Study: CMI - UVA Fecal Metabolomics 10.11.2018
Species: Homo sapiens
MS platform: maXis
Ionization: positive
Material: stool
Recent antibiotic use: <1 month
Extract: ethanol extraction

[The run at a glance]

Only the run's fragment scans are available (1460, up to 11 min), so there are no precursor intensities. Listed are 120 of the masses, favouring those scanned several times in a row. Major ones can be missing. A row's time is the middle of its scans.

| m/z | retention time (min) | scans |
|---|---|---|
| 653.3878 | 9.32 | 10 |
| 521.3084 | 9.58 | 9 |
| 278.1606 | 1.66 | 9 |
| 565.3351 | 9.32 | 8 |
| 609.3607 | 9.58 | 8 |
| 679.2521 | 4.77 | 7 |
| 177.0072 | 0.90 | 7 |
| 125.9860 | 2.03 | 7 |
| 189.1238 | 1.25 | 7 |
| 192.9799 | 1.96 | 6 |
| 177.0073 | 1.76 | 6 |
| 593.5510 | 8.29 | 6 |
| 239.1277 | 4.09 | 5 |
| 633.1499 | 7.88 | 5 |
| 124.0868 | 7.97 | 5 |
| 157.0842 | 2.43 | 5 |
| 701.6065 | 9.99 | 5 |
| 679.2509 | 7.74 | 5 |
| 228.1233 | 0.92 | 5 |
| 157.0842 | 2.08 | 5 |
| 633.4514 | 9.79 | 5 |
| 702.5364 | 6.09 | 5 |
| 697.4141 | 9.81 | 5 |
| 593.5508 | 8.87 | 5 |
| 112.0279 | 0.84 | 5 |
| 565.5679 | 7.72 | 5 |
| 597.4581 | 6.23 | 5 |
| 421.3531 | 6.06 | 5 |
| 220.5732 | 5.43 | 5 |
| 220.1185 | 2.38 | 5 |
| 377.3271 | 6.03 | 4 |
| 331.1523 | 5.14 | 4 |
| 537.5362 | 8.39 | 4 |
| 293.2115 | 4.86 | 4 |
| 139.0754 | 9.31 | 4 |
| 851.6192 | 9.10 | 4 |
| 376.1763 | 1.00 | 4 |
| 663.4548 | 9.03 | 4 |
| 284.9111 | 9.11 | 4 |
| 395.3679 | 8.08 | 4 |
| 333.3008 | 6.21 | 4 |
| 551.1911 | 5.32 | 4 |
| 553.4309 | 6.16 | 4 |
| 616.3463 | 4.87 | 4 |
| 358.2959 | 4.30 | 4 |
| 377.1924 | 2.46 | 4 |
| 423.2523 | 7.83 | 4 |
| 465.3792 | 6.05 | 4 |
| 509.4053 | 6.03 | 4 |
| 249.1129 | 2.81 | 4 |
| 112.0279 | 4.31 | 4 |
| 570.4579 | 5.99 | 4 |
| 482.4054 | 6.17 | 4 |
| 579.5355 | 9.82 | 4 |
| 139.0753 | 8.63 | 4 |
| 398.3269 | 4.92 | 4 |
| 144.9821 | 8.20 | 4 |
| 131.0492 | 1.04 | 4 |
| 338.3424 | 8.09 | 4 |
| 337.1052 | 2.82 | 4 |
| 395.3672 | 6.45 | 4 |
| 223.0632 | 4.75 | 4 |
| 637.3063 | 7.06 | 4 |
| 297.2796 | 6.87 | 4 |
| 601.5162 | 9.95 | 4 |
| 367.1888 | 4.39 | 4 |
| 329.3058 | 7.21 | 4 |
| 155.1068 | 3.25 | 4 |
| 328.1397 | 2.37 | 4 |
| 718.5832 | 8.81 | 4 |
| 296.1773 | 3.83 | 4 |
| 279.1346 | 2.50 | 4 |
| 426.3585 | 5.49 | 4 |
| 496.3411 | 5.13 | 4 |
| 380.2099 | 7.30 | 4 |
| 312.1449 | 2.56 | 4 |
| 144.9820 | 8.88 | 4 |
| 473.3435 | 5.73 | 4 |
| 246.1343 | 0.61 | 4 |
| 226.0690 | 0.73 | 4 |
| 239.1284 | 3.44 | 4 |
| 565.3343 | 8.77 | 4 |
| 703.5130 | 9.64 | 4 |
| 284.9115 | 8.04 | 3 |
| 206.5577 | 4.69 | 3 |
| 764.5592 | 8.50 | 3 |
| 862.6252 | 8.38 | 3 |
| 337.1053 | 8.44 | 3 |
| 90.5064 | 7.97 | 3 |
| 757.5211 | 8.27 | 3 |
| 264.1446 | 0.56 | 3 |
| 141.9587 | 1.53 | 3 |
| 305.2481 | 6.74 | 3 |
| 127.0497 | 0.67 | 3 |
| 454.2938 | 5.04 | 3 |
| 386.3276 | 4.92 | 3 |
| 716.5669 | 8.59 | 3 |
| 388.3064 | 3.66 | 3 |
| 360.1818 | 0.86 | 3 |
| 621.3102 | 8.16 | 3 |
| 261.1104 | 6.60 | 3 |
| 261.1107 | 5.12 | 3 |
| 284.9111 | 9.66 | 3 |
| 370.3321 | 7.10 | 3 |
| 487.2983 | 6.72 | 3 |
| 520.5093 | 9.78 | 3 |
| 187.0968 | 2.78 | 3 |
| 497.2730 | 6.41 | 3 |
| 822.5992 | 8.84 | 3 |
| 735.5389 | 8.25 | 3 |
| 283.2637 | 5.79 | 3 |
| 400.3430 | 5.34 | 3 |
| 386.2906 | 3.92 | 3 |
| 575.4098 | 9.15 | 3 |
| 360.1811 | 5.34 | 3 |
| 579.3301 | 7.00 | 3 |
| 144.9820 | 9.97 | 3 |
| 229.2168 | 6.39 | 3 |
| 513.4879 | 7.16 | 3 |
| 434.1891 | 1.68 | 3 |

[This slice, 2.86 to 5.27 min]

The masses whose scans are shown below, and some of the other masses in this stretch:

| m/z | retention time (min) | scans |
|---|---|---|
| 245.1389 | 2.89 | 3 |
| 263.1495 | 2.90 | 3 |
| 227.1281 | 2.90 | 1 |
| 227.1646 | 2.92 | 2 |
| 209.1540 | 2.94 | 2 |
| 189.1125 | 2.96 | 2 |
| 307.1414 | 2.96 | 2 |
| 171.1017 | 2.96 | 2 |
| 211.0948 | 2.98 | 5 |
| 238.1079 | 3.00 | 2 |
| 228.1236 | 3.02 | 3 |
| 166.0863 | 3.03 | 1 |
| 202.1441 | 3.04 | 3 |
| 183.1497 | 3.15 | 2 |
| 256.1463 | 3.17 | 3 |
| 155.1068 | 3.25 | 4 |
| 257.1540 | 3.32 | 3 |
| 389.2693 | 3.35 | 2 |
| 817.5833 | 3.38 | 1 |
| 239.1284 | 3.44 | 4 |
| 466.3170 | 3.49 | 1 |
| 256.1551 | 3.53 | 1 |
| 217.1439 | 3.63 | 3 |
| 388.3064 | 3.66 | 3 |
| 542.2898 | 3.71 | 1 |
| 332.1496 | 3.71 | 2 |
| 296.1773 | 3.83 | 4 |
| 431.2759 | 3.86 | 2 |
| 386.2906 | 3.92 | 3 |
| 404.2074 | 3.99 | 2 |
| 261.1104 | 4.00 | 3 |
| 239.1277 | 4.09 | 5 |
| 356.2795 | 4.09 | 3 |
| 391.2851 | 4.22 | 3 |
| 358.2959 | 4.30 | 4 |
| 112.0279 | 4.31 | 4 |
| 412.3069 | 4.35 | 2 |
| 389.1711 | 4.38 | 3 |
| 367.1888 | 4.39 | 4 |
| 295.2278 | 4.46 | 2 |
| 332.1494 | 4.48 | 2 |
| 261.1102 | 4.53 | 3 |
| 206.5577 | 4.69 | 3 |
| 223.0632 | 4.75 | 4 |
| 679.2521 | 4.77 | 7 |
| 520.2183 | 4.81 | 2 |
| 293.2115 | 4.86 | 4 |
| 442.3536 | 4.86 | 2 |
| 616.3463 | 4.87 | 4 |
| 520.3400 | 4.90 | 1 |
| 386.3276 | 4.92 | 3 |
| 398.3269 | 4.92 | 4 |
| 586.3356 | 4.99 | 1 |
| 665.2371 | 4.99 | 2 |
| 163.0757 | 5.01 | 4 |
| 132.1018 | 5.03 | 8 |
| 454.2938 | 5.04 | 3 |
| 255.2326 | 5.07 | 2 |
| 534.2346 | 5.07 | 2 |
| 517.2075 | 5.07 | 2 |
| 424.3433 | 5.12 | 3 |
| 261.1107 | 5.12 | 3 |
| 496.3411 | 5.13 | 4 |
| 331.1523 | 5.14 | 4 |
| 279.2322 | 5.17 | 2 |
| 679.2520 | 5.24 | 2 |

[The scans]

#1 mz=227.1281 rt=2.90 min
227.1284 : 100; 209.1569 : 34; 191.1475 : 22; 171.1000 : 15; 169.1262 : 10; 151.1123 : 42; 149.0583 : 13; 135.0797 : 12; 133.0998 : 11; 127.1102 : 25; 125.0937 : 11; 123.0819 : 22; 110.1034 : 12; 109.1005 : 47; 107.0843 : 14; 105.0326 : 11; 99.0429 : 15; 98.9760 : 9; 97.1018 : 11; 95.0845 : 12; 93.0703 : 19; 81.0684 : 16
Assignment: The ion is C12H19O4+. A better scan would help confirm this.

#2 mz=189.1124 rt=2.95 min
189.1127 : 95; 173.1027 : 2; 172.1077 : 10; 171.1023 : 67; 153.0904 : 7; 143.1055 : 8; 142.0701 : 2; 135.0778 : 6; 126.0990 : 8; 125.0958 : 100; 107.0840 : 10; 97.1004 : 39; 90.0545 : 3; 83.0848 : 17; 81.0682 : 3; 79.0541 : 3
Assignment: Neutral formula C9H16O4 ([M+H]+); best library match Azelaic acid, SMILES O=C(O)CCCCCCCC(=O)O.
Fragment ions: 83.0848 = C6H11+ loss of C3H6O4; 97.1004 = C7H13+ loss of C2H4O4; 125.0958 = C8H13O+ loss of CH2O2 + H2O; 143.1055 = C8H15O2+ loss of CH2O2; 153.0904 = C9H13O2+ loss of 2 H2O; 171.1023 = C9H15O3+ loss of H2O; 189.1127 = precursor

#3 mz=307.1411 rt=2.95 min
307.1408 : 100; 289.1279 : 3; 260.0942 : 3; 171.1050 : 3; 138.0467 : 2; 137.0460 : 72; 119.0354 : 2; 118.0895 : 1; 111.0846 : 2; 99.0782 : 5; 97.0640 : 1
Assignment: C14H19N4O4+; most likely C14H18N4O4 as [M+H]+. No structure assigned. Confidence 0.73.
Fragment ions: 137.0460 = C5H5N4O+ loss of C9H14O3; 307.1408 = precursor
Structure candidates for C14H18N4O4 [M+H]+, most likely first: O=C(O)CCCCCCCC(=O)n1cnc2c(=O)[nH]cnc21 (in silico) (0.14); CCCC(=O)C(O)C1CCC(n2cnc3c(=O)[nH]cnc32)O1 (0.05); CC(C)C(=O)OCC1CCC(n2cnc3c(=O)[nH]cnc32)O1 (0.03); other (0.78)

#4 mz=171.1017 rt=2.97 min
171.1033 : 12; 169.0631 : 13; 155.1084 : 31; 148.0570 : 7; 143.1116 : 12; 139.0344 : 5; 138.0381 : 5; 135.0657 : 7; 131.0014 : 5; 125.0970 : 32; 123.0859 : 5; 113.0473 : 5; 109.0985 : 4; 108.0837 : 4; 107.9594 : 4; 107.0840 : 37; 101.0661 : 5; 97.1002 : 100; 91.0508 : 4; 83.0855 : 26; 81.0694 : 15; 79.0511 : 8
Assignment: Elutes with scan 2, and together they fit one molecule, C9H16O4, as [M+H]+ there and [M+H-H2O]+ here. That would make the ion C9H15O3+.
Fragment ions: 81.0694 = C6H9+ loss of C3H6O3; 83.0855 = C6H11+ loss of C3H4O3; 97.1002 = C7H13+ loss of C2H2O3; 171.1033 = precursor

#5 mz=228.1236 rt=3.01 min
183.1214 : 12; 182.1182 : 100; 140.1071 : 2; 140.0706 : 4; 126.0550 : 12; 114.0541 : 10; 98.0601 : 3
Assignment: C11H18NO4+; most likely C11H17NO4 as [M+H]+. No structure assigned. Confidence 0.99.
Fragment ions: 114.0541 = C5H8NO2+ loss of C6H10O2; 126.0550 = C6H8NO2+ loss of C5H10O2; 140.0706 = C7H10NO2+ loss of C4H8O2; 182.1182 = C10H16NO2+ loss of CH2O2
Structure candidates for C11H17NO4 [M+H]+, most likely first: 2-(2,6-dioxopiperidin-1-yl)-4-methylpentanoic acid, CC(C)CC(C(=O)O)N1C(=O)CCCC1=O (0.15); 2-(2,6-dioxopiperidin-1-yl)-3-methylpentanoic acid, CCC(C)C(C(=O)O)N1C(=O)CCCC1=O (0.14); 2-(2,6-dioxopiperidin-1-yl)hexanoic acid, CCCCC(C(=O)O)N1C(=O)CCCC1=O (0.08); other (0.63)

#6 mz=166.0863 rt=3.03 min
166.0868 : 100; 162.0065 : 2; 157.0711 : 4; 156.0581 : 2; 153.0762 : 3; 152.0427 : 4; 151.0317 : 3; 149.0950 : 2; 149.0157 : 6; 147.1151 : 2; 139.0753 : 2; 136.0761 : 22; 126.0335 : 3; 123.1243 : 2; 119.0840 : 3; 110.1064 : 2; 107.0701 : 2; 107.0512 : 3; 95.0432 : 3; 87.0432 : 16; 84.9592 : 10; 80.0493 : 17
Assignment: C9H12NO2+; most likely C9H11NO2 as [M+H]+. No structure assigned. Confidence 0.93.
Fragment ions: 80.0493 = C5H6N+ loss of C4H6O2; 87.0432 = C4H7O2+ loss of C5H5N; 136.0761 = C8H10NO+ loss of CH2O; 139.0753 = C8H11O2+ loss of HCN; 166.0868 = precursor
Structure candidates for C9H11NO2 [M+H]+, most likely first: 4-Hydroxy-1-(3-pyridinyl)-1-butanone, O=C(CCCO)c1cccnc1 (0.08); 2-methyl-1,5,7,8-tetrahydropyrano[4,3-b]pyridin-4-one, Cc1cc(=O)c2c([nH]1)CCOC2 (0.03); other (0.89)

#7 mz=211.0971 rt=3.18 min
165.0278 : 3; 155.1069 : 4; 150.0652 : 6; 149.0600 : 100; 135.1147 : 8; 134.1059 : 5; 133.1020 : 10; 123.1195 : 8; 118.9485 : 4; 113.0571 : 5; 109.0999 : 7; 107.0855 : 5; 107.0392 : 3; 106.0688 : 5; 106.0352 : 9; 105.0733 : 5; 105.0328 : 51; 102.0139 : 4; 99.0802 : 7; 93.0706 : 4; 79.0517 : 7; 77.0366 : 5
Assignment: C11H15O4+; most likely C11H14O4 as [M+H]+. No structure assigned. Confidence 0.97.
Fragment ions: 99.0802 = C6H11O+ loss of C5H4O3; 105.0328 = C7H5O+ loss of C4H10O3; 107.0855 = C8H11+ loss of C3H4O4; 133.1020 = C10H13+ loss of CH2O4; 149.0600 = C9H9O2+ loss of C2H6O2; 155.1069 = C9H15O2+ loss of C2O2
Structure candidates for C11H14O4 [M+H]+, most likely first: 2-(2-Hydroxyethoxy)ethyl benzoate, O=C(OCCOCCO)c1ccccc1 (0.39); 2-(methoxymethoxy)ethyl benzoate, COCOCCOC(=O)c1ccccc1 (0.20); other (0.41)

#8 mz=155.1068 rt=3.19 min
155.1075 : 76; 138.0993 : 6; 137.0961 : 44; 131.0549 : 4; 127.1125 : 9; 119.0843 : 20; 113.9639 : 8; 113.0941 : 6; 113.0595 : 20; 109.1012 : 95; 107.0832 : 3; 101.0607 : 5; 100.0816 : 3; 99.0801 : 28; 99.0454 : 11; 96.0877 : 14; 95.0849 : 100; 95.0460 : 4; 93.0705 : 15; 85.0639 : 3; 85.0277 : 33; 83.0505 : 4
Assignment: C9H15O2+; most likely C9H14O2 as [M+H]+. No structure assigned. Confidence 0.91.
Fragment ions: 85.0277 = C4H5O2+ loss of C5H10; 93.0705 = C7H9+ loss of C2H6O2; 95.0849 = C7H11+ loss of C2H4O2; 99.0801 = C6H11O+ loss of C3H4O; 109.1012 = C8H13+ loss of CH2O2; 113.0595 = C6H9O2+ loss of C3H6; 127.1125 = C8H15O+ loss of CO; 137.0961 = C9H13O+ loss of H2O; 155.1075 = precursor
Structure candidates for C9H14O2 [M+H]+, most likely first: 5-pent-1-enyloxolan-2-one, CCCC=CC1CCC(=O)O1 (0.14); 5-(3-methylbut-1-enyl)oxolan-2-one, CC(C)C=CC1CCC(=O)O1 (0.04); other (0.82)

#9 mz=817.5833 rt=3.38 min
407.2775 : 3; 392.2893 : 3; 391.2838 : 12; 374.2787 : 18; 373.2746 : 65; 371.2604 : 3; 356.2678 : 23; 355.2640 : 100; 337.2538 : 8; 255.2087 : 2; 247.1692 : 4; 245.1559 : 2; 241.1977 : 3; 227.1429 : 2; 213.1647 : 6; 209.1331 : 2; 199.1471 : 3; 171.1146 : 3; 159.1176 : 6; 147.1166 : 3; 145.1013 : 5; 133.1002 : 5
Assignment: The ion is C48H81O10+. Confidence 1.00.
Fragment ions: 133.1002 = C10H13+; 145.1013 = C11H13+; 159.1176 = C12H15+; 355.2640 = C24H35O2+; 373.2746 = C24H37O3+; 391.2838 = C24H39O4+

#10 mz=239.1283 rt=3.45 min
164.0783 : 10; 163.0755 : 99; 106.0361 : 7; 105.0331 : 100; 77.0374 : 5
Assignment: C13H19O4+; most likely C13H18O4 as [M+H]+. No structure assigned. Confidence 1.00.
Fragment ions: 105.0331 = C7H5O+ loss of C6H14O3; 163.0755 = C10H11O2+ loss of C3H8O2

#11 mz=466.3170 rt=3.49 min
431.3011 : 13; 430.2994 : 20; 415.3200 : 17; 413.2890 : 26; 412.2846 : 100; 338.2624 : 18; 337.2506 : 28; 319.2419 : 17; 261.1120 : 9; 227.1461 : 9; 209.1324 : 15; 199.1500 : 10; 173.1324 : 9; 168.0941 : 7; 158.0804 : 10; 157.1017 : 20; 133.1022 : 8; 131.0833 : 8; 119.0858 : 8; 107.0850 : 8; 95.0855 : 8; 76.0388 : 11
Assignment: Likely glycocholic acid, CC(CCC(=O)NCC(=O)O)C1CCC2C3C(O)CC4CC(O)CCC4(C)C3CC(O)C12C (C26H43NO6, [M+H]+). Confidence 0.85.
Fragment ions: 76.0388 = C2H6NO2+; 95.0855 = C7H11+; 107.0850 = C8H11+; 119.0858 = C9H11+; 157.1017 = C12H13+; 158.0804 = C7H12NO3+ from *C(C)CCC(=O)NCC(=O)O; 173.1324 = C13H17+; 209.1324 = C16H17+; 319.2419 = C24H31+; 412.2846 = C26H38NO3+ loss of 3 H2O; 431.3011 = C26H41NO4+•
Structure candidates for C26H43NO6 [M+H]+, most likely first: glycocholic acid, CC(CCC(=O)NCC(=O)O)C1CCC2C3C(O)CC4CC(O)CCC4(C)C3CC(O)C12C (0.85); other (0.15)

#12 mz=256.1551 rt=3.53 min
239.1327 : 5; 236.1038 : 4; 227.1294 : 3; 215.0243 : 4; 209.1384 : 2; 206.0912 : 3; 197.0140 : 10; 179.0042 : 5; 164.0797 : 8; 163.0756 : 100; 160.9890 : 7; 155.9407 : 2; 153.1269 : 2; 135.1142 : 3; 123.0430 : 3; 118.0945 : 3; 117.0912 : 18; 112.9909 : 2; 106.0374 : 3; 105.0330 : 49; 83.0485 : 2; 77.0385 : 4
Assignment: C13H22NO4+; most likely C13H18O4 as [M+NH4]+. No structure assigned. Confidence 0.97.
Fragment ions: 77.0385 = C6H5+ loss of C7H17NO4; 105.0330 = C7H5O+; 117.0912 = C6H13O2+ loss of C7H9NO2; 163.0756 = C10H11O2+
Structure candidates for C13H18O4 [M+NH4]+, most likely first: 1-(2-hydroxypropoxy)propan-2-yl benzoate, CC(O)COCC(C)OC(=O)c1ccccc1 (0.28); 1-(1-hydroxypropan-2-yloxy)propan-2-yl benzoate, CC(CO)OCC(C)OC(=O)c1ccccc1 (0.09); 2-(2-hydroxypropoxy)propyl benzoate, CC(O)COC(C)COC(=O)c1ccccc1 (0.07); 2-(1-hydroxypropan-2-yloxy)propyl benzoate, CC(CO)OC(C)COC(=O)c1ccccc1 (0.03); other (0.53)

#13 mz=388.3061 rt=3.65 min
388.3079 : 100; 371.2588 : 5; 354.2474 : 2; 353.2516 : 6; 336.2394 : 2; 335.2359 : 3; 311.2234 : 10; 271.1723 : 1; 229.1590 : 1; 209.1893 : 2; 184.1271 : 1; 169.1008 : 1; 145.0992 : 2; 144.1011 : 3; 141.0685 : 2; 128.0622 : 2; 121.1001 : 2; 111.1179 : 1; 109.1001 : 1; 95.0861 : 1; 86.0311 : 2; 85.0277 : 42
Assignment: Lipid: CAR 14:0;O (C21H41NO5, [M+H]+).
Fragment ions: 85.0277 = C4H5O2+; 121.1001 = C9H13+; 144.1011 = C7H14NO2+; 209.1893 = C14H25O+ loss of C7H17NO4; 388.3079 = precursor

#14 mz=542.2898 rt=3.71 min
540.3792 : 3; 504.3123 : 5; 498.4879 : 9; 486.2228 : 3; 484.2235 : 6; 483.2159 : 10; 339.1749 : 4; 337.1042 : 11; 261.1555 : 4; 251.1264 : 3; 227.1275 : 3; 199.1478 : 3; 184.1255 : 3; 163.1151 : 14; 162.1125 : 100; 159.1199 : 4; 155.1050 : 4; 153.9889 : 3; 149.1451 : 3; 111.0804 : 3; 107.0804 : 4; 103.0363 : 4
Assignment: Losses from the precursor: C3H9N to 483.2159. Fragments with one fitting formula: 162.1125 C7H16NO3+. No confident formula. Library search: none.

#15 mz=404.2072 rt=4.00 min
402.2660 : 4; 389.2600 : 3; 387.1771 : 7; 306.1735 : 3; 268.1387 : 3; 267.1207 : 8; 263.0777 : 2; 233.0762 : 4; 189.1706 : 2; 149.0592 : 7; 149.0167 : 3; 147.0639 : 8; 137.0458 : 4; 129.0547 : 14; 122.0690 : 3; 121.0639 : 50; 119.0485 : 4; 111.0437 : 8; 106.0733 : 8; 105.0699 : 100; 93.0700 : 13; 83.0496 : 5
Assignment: C22H30NO6+; most likely C22H26O6 as [M+NH4]+. No structure assigned. Confidence 0.92.
Fragment ions: 83.0496 = C5H7O+; 93.0700 = C7H9+; 105.0699 = C8H9+; 111.0437 = C6H7O2+; 119.0485 = C8H7O+; 121.0639 = C8H9O+; 129.0547 = C6H9O3+; 149.0592 = C9H9O2+
Structure candidates for C22H26O6 [M+NH4]+, most likely first: Cc1ccc(C2OC3COC(c4ccc(C)cc4)OC3C(C(O)CO)O2)cc1 (0.47); Cc1ccc(C2OCC(C(O)C(O)C3COC(c4ccc(C)cc4)O3)O2)cc1 (0.09); Cc1ccccc1C1OC2COC(c3ccccc3C)OC2C(C(O)CO)O1 (0.04); Cc1ccc(C2OCC(C3OC(c4ccc(C)cc4)OC3C(O)CO)O2)cc1 (0.03); other (0.37)

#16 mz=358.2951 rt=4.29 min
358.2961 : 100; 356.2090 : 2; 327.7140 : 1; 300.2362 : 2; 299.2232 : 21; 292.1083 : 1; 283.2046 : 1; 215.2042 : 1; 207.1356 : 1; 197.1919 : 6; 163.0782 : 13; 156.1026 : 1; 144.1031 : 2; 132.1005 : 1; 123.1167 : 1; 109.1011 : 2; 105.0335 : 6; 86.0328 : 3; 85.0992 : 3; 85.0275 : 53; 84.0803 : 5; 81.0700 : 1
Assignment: acylcarnitine; CAR 13:0; C20H39NO4; [M+H]+.
Fragment ions: 84.0803 = C5H10N+; 85.0275 = C4H5O2+; 105.0335 = C7H5O+; 358.2961 = precursor

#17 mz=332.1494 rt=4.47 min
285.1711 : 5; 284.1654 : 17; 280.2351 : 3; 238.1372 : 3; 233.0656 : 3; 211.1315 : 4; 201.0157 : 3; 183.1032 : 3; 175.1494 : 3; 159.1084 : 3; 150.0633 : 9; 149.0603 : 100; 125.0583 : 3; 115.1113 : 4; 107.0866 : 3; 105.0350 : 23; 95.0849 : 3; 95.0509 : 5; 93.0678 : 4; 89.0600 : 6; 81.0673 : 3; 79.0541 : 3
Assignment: The ion is C18H22NO5+. Confidence 0.94.
Fragment ions: 149.0603 = C9H9O2+ loss of C9H13NO3

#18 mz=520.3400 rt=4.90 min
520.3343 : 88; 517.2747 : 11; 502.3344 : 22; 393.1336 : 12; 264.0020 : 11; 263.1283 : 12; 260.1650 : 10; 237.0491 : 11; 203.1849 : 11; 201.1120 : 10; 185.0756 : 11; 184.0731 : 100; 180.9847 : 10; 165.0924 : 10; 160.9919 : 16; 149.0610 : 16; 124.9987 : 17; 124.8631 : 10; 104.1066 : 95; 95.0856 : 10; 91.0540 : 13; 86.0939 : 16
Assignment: LPC 18:2, C26H50NO7P, [M+H]+; lysophosphatidylcholine by its class-specific fragments.
Fragment ions: 91.0540 = C7H7+; 95.0856 = C7H11+; 104.1066 = C5H14NO+; 124.9987 = C2H6O4P+; 184.0731 = C5H15NO4P+; 201.1120 = C10H17O4+; 260.1650 = C16H22NO2+; 263.1283 = C15H19O4+; 520.3343 = precursor

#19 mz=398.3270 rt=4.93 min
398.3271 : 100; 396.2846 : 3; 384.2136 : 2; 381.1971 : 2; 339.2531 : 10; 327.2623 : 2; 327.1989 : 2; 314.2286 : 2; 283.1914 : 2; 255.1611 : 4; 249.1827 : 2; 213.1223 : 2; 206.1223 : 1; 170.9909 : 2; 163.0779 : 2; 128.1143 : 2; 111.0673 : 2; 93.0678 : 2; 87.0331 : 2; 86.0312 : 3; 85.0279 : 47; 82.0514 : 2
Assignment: The ion is C23H44NO4+. Confidence 0.98. Likely class: Fatty Acyls.
Fragment ions: 85.0279 = C4H5O2+; 339.2531 = C20H35O4+ loss of C3H9N; 398.3271 = precursor

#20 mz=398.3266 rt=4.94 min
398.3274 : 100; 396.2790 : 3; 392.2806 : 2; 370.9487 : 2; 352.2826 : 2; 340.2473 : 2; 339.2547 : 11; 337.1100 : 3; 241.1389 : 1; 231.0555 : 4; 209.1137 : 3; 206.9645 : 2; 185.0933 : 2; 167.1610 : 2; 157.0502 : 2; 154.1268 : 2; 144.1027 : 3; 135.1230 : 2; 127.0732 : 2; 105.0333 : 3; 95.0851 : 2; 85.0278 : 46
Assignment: Level 3: CAR 16:1 | C23H43NO4 | [M+H]+.
Fragment ions: 85.0278 = C4H5O2+; 95.0851 = C7H11+; 105.0333 = C7H5O+; 144.1027 = C7H14NO2+; 157.0502 = C7H9O4+; 398.3274 = precursor

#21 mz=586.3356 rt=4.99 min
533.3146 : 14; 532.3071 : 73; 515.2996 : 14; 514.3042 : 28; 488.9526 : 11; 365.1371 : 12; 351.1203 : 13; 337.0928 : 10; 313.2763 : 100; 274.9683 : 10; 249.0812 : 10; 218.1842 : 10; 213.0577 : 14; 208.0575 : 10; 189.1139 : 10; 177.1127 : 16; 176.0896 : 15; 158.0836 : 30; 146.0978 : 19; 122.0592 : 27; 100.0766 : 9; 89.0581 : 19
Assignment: Ion formula probably C26H53NO11P+. A better scan would help confirm this.

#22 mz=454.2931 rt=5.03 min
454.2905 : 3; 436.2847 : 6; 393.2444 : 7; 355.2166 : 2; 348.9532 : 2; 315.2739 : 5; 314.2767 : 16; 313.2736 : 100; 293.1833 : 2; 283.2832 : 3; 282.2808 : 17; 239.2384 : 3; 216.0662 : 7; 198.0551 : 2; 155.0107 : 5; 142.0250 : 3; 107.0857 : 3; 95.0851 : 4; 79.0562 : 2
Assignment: lysophosphatidylethanolamine; LPE 16:0; C21H44NO7P; [M+H]+.
Fragment ions: 155.0107 = C3H8O5P+; 313.2736 = C19H37O3+ loss of C2H8NO4P; 454.2905 = precursor

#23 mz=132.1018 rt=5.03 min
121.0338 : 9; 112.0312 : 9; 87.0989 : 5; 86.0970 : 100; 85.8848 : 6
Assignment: C6H14NO2+; most likely C6H13NO2 as [M+H]+. No structure assigned. Confidence 0.99.
Fragment ions: 86.0970 = C5H12N+ loss of CH2O2
Structure candidates for C6H13NO2 [M+H]+, most likely first: Leucine, CC(C)CC(N)C(=O)O (0.22); Isoleucine, CCC(C)C(N)C(=O)O (0.09); other (0.69)

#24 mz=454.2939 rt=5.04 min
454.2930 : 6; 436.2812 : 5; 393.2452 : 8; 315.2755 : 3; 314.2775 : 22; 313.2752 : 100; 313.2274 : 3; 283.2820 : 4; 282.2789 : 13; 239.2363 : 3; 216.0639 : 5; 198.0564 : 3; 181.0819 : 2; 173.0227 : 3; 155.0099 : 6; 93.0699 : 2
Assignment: Lipid: LPE 16:0 (C21H44NO7P, [M+H]+).
Fragment ions: 155.0099 = C3H8O5P+; 216.0639 = C5H15NO6P+; 282.2789 = C18H36NO+ loss of C3H9O6P; 436.2812 = C21H43NO6P+ loss of H2O; 454.2930 = precursor

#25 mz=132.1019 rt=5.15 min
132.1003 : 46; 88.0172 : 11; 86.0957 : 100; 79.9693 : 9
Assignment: C6H14NO2+; most likely C6H13NO2 as [M+H]+. No structure assigned. Confidence 0.98.
Fragment ions: 86.0957 = C5H12N+ loss of CH2O2; 132.1003 = precursor
Structure candidates for C6H13NO2 [M+H]+, most likely first: Isoleucine, CCC(C)C(N)C(=O)O (0.27); Leucine, CC(C)CC(N)C(=O)O (0.05); other (0.68)

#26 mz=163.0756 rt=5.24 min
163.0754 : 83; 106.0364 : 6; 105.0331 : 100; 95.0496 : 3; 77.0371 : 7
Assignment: The ion is C10H11O2+. Confidence 1.00.
Fragment ions: 105.0331 = C7H5O+ loss of C3H6O; 163.0754 = precursor
Structure candidates, most likely first: Allyl benzoate, C=CCOC(=O)c1ccccc1 as [M+H]+ (0.21); Benzoylacetone, CC(=O)CC(=O)c1ccccc1 as [M+H]+ (0.11); 3-hydroxypropyl benzoate, O=C(OCCCO)c1ccccc1 as [M+H-H2O]+ (0.06); other (0.62)

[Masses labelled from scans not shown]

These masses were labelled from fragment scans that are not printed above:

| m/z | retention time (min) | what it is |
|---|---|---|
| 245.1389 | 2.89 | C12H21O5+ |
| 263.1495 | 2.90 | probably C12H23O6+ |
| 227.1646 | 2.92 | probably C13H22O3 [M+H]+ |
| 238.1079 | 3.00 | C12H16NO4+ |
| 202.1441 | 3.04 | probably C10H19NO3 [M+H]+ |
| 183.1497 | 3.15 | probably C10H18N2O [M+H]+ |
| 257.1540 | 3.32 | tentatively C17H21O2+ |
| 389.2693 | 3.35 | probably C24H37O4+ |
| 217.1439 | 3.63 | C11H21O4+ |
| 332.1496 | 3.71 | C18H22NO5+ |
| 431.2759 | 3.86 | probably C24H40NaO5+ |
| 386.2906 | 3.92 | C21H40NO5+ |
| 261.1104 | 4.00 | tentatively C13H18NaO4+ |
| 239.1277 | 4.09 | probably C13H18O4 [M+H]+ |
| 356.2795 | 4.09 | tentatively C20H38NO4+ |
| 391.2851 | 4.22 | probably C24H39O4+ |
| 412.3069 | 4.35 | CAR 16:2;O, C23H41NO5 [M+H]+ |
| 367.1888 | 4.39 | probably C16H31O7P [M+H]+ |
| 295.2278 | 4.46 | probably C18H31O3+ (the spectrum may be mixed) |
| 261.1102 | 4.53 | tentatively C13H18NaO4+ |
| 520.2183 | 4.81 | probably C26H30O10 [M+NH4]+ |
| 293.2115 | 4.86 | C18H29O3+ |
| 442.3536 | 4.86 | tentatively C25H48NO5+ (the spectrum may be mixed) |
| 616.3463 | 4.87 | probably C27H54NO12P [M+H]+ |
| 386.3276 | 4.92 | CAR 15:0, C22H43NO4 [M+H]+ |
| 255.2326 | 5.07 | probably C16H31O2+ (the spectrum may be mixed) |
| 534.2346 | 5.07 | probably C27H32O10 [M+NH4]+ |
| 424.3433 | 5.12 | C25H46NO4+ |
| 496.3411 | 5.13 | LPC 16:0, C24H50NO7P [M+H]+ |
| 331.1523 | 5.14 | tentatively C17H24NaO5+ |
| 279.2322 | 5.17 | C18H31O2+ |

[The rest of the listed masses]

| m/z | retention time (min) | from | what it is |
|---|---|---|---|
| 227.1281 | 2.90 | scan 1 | probably C12H19O4+ |
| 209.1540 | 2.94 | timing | probably [M+H-H2O]+ of the molecule that gives 227.1646 (C13H22O3) |
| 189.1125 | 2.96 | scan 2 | putatively Azelaic acid, C9H16O4 [M+H]+ |
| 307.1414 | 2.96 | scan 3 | probably C14H18N4O4 [M+H]+ |
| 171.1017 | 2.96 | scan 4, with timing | probably [M+H-H2O]+ of the molecule that gives 189.1125 (putatively Azelaic acid) |
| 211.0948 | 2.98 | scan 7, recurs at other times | probably C11H14O4 [M+H]+ (perhaps background, or a peak's tail) |
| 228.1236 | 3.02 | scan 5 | probably C11H17NO4 [M+H]+ |
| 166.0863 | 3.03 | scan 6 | probably C9H11NO2 [M+H]+ |
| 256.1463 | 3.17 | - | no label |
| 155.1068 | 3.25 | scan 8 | probably C9H14O2 [M+H]+ |
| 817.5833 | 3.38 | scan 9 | C48H81O10+ |
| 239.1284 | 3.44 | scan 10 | probably C13H18O4 [M+H]+ |
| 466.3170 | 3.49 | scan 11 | likely glycocholic acid, C26H43NO6 [M+H]+ |
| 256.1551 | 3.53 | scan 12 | probably C13H18O4 [M+NH4]+ |
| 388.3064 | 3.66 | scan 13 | CAR 14:0;O, C21H41NO5 [M+H]+ |
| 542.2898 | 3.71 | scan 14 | no label |
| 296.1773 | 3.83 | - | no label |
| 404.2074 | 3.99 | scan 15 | probably C22H26O6 [M+NH4]+ |
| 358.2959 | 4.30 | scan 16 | CAR 13:0, C20H39NO4 [M+H]+ |
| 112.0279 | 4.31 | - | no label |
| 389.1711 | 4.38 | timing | probably [M+Na]+ of the molecule that gives 367.1888 (C16H31O7P) |
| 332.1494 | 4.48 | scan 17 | C18H22NO5+ |
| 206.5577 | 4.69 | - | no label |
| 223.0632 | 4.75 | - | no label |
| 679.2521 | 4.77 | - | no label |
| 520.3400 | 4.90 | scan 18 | LPC 18:2, C26H50NO7P [M+H]+ |
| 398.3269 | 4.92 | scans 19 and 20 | CAR 16:1, C23H43NO4 [M+H]+ |
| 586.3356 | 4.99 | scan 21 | tentatively C26H53NO11P+ |
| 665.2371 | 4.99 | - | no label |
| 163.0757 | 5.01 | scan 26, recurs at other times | C10H11O2+ (perhaps background, or a peak's tail) |
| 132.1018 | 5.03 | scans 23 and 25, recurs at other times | probably C6H13NO2 [M+H]+ (perhaps background, or a peak's tail) |
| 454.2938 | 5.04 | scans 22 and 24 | LPE 16:0, C21H44NO7P [M+H]+ |
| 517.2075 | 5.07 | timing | probably [M+H]+ of the molecule that gives 534.2346 (C27H32O10) |
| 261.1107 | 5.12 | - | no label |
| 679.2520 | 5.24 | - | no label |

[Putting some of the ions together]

- At 2.92 min, 2 masses probably come from one molecule, C13H22O3: 227.1646 [M+H]+ and 209.1540 [M+H-H2O]+.
- At 2.96 min, 2 masses probably come from one molecule, putatively Azelaic acid (C9H16O4): 189.1125 [M+H]+ and 171.1017 [M+H-H2O]+.
- At 4.39 min, 2 masses probably come from one molecule, C16H31O7P: 367.1888 [M+H]+ and 389.1711 [M+Na]+.
- At 5.07 min, 2 masses probably come from one molecule, C27H32O10: 534.2346 [M+NH4]+ and 517.2075 [M+H]+.